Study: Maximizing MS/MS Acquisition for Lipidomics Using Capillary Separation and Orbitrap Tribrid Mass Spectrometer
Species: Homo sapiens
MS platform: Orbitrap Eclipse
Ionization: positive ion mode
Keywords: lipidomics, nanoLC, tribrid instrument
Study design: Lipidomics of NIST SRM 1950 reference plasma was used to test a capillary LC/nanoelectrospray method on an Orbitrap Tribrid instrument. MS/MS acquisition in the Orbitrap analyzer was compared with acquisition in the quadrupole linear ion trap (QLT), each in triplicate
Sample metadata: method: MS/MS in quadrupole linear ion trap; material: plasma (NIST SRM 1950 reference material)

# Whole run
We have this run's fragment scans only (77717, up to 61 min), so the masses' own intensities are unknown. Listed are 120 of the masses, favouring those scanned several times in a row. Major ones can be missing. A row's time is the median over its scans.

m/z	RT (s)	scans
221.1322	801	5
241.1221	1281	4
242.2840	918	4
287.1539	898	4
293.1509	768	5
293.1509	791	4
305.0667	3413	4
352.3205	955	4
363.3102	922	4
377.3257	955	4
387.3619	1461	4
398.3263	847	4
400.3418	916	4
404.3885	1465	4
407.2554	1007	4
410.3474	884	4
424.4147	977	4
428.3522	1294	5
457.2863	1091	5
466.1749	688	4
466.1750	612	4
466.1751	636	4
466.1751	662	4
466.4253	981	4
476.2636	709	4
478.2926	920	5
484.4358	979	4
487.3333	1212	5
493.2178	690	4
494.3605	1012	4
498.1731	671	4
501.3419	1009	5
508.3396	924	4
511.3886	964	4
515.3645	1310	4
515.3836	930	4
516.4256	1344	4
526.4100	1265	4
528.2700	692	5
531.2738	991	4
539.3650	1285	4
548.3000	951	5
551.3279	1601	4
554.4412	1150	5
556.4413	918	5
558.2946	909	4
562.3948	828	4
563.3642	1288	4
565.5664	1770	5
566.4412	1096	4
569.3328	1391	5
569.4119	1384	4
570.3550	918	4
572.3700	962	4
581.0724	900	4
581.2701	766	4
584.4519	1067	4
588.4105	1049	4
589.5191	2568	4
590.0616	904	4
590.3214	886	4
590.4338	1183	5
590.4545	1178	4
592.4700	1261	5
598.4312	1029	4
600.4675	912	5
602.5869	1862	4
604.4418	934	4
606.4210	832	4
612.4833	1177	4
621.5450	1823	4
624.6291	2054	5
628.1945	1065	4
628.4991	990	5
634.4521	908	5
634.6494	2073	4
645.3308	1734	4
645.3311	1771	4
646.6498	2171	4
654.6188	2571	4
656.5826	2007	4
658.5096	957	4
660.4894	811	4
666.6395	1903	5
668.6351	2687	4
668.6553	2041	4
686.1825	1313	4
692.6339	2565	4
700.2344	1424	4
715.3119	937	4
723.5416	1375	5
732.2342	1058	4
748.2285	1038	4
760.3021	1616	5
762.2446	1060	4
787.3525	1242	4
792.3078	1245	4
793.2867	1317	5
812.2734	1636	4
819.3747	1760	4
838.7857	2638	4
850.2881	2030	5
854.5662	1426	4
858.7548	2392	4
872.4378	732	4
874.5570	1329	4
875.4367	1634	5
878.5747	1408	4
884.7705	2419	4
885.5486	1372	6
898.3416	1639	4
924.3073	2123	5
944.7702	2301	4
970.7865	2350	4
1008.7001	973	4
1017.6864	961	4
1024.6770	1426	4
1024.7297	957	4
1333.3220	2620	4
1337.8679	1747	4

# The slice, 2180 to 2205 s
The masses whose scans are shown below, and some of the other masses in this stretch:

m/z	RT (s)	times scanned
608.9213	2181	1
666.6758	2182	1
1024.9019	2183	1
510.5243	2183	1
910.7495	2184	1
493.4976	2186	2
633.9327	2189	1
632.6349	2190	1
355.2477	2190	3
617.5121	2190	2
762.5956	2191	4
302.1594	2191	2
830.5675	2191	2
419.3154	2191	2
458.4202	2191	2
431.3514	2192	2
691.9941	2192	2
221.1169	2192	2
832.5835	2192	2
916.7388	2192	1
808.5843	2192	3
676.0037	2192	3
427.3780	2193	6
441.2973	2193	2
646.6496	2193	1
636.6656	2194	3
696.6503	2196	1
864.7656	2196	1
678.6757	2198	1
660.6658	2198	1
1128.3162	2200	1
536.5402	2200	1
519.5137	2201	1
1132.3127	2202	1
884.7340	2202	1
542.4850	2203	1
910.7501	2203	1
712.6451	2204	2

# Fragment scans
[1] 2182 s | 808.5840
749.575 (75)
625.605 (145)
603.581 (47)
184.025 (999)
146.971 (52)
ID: Ion formula probably C46H83NO8P+.

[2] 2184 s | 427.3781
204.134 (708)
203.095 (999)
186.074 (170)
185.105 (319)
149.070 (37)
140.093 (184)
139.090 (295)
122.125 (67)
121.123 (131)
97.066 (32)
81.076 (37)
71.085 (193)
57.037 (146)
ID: Ion formula C26H51O4+; adduct and structure open. This scan alone may not settle the call. Much of the strong signal is not assigned to this ion.

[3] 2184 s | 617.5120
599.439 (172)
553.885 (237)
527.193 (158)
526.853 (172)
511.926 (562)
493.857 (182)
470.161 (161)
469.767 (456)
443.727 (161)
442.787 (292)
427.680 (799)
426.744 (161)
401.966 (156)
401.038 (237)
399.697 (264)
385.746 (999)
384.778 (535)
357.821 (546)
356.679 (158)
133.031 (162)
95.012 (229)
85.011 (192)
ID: Likely inorganic or metal-containing ion. Estimated probability 0.65.

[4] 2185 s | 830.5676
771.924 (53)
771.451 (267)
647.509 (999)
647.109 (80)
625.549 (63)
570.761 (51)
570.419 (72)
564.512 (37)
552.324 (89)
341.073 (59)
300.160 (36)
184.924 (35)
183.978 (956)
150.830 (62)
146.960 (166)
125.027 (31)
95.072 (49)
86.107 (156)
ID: Ion formula probably C46H82NNaO8P+.

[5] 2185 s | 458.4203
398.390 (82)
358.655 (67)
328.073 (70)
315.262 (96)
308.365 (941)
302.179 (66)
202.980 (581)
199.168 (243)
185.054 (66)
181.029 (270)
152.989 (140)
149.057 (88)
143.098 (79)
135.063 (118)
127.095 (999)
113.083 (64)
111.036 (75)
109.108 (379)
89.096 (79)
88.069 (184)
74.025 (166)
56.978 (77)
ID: Ion formula probably C27H56NO4+. Much of the strong signal is not assigned to this ion.

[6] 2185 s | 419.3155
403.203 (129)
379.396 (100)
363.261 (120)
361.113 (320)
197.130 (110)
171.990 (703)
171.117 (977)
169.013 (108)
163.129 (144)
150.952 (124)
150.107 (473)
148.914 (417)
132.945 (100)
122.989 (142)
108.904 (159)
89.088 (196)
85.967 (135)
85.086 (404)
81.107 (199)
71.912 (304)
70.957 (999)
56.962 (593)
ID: Ion formula probably C26H43O4+. Much of the strong signal is not assigned to this ion.

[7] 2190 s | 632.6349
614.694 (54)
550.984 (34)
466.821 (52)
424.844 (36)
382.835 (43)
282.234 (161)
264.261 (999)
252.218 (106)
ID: Ion formula C42H82NO2+; adduct and structure open. This scan alone may not settle the call. Much of the strong signal is not assigned to this ion.

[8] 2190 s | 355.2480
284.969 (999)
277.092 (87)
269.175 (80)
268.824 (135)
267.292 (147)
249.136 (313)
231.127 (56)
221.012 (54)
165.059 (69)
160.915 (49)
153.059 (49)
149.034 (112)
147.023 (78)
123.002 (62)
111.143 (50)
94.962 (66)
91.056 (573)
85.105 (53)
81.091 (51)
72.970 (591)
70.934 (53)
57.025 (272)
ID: Ion formula probably C20H35O5+. This ion alone may not settle the call. Much of the strong signal is not assigned to this ion.

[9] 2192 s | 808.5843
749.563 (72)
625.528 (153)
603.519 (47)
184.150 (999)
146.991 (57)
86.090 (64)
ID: Ion formula probably C46H83NO8P+. Much of the strong signal is not assigned to this ion.

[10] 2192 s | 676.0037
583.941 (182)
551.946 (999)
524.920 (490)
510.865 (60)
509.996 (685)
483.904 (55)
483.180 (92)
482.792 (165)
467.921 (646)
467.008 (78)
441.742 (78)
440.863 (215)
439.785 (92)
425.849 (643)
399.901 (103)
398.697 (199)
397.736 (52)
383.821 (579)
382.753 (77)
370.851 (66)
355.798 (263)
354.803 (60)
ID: Likely inorganic or metal-containing ion. Estimated probability 0.65.

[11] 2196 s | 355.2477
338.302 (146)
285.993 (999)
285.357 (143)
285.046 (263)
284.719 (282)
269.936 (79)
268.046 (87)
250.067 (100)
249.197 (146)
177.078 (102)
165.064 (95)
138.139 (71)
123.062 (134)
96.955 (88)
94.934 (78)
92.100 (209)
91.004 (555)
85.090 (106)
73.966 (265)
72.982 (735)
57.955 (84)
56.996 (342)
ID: Ion formula probably C20H35O5+. This ion alone may not settle the call. Much of the strong signal is not assigned to this ion.

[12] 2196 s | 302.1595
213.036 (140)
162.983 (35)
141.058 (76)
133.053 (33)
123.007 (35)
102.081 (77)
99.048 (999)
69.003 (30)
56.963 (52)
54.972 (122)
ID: Ion formula C14H24NO6+; adduct and structure open. This scan alone may not settle the call. Much of the strong signal is not assigned to this ion.

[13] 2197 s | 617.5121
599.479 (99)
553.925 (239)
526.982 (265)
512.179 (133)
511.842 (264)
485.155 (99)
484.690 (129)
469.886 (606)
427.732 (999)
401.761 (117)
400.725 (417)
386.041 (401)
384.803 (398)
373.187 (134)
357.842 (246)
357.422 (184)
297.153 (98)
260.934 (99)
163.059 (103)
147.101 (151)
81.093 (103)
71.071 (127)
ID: No formula scored well. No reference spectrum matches.

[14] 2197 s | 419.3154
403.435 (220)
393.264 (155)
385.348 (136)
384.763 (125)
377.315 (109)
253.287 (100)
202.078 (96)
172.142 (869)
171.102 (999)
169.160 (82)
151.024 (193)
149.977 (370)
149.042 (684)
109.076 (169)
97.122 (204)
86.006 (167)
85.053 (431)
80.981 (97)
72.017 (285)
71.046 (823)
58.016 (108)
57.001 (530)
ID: Ion formula probably C26H43O4+. Much of the strong signal is not assigned to this ion.

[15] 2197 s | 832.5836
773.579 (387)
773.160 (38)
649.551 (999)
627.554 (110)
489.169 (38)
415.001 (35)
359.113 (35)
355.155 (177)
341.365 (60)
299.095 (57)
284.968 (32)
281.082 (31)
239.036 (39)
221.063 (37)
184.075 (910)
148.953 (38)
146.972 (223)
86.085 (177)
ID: Ion formula probably C48H83NO8P+.

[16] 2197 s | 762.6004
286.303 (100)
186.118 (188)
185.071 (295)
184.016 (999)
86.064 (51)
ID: C42H85NO8P+; most likely C42H85NO8P as [M]+. No structure assigned. Estimated probability 0.74.
Peak formulas, by exact mass:
- 184.016 C7H7NO3P+

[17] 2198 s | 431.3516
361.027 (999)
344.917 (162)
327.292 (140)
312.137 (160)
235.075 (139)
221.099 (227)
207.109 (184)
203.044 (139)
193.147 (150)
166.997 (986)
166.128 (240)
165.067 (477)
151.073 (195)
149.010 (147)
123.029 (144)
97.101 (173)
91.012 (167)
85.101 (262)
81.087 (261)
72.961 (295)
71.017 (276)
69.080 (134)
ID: No formula scored well. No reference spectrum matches.

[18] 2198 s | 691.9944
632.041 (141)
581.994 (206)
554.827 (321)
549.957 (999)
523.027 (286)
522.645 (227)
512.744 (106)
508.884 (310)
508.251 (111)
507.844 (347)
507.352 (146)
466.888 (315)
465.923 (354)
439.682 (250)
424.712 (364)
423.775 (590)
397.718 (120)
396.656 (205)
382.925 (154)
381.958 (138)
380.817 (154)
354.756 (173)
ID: Likely inorganic or metal-containing ion. Estimated probability 0.65.

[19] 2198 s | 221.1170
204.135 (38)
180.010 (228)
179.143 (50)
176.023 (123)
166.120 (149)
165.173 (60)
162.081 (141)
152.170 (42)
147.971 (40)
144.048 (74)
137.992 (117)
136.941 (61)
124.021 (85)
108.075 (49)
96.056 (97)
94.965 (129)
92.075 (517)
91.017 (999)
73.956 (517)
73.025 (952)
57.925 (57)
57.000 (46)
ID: Ion formula probably C13H17O3+. Much of the strong signal is not assigned to this ion.

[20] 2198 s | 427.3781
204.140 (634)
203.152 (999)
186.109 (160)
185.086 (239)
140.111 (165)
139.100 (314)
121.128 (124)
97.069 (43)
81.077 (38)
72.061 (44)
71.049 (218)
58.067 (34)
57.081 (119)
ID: Ion formula C26H51O4+; adduct and structure open. This scan alone may not settle the call. Much of the strong signal is not assigned to this ion.

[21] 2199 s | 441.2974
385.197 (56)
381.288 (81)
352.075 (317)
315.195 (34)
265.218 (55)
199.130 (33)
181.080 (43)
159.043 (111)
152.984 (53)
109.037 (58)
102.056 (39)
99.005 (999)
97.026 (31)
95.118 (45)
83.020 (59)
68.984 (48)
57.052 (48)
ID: Ion formula probably C26H42NaO4+. Estimated probability 0.66.
Peak formulas, by exact mass:
- 99.005 C2H4NaO3+
- 159.043 C10H7O2+

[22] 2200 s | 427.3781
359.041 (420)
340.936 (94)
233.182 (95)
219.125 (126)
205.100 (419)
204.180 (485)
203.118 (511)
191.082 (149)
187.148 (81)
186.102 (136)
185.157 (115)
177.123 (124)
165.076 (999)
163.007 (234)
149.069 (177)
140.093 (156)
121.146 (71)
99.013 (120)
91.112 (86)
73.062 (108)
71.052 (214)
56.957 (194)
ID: Ion formula probably C26H51O4+. This scan alone may not settle the call. Much of the strong signal is not assigned to this ion.

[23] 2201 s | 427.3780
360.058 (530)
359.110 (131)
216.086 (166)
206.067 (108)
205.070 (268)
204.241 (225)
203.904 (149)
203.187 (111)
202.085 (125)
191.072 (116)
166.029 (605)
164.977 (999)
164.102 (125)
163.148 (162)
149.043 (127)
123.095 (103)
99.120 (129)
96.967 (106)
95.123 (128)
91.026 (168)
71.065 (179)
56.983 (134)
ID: Ion formula C26H51O4+; adduct and structure open. This scan alone may not settle the call. Much of the strong signal is not assigned to this ion.

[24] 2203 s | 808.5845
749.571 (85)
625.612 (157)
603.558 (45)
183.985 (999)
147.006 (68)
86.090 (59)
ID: Ion formula probably C46H83NO8P+. Much of the strong signal is not assigned to this ion.

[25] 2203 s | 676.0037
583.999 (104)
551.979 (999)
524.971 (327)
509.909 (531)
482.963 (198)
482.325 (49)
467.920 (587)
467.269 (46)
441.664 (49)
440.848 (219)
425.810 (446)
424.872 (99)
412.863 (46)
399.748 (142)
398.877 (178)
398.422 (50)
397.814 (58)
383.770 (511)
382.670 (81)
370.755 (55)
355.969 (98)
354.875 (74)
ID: Likely inorganic or metal-containing ion. Estimated probability 0.65.

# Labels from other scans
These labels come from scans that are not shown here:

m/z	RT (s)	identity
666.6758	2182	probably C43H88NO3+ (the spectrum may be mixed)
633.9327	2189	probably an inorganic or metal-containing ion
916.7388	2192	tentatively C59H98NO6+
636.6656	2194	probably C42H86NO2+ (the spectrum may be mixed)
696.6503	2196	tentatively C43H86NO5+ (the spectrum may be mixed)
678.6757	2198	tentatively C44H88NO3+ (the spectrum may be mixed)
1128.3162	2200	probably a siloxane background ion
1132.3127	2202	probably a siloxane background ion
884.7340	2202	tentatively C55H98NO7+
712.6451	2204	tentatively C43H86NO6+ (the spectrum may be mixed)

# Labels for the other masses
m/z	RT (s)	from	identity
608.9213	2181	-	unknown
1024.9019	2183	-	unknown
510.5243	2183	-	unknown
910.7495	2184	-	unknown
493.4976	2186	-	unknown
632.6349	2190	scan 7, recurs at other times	probably C42H82NO2+ (the spectrum may be mixed) (perhaps background, or a peak's tail)
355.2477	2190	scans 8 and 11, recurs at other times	tentatively C20H35O5+ (the spectrum may be mixed) (perhaps background, or a peak's tail)
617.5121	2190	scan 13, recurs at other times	unknown (perhaps background, or a peak's tail)
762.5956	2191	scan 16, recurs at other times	probably C42H85NO8P [M]+ (perhaps background, or a peak's tail)
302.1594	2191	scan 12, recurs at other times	probably C14H24NO6+ (the spectrum may be mixed) (perhaps background, or a peak's tail)
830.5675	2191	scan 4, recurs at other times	tentatively C46H82NNaO8P+ (perhaps background, or a peak's tail)
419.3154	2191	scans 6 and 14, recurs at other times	tentatively C26H43O4+ (the spectrum may be mixed) (perhaps background, or a peak's tail)
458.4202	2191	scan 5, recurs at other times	tentatively C27H56NO4+ (the spectrum may be mixed) (perhaps background, or a peak's tail)
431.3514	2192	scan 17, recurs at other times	unknown (perhaps background, or a peak's tail)
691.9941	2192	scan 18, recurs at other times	probably an inorganic or metal-containing ion (perhaps background, or a peak's tail)
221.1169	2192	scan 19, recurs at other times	tentatively C13H17O3+ (the spectrum may be mixed) (perhaps background, or a peak's tail)
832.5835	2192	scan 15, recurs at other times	tentatively C48H83NO8P+ (perhaps background, or a peak's tail)
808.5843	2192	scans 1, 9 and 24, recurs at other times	tentatively C46H83NO8P+ (perhaps background, or a peak's tail)
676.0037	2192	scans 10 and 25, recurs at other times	probably an inorganic or metal-containing ion (perhaps background, or a peak's tail)
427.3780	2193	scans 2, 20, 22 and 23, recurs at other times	probably C26H51O4+ (the spectrum may be mixed) (perhaps background, or a peak's tail)
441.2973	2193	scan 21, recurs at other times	tentatively C26H42NaO4+ (perhaps background, or a peak's tail)
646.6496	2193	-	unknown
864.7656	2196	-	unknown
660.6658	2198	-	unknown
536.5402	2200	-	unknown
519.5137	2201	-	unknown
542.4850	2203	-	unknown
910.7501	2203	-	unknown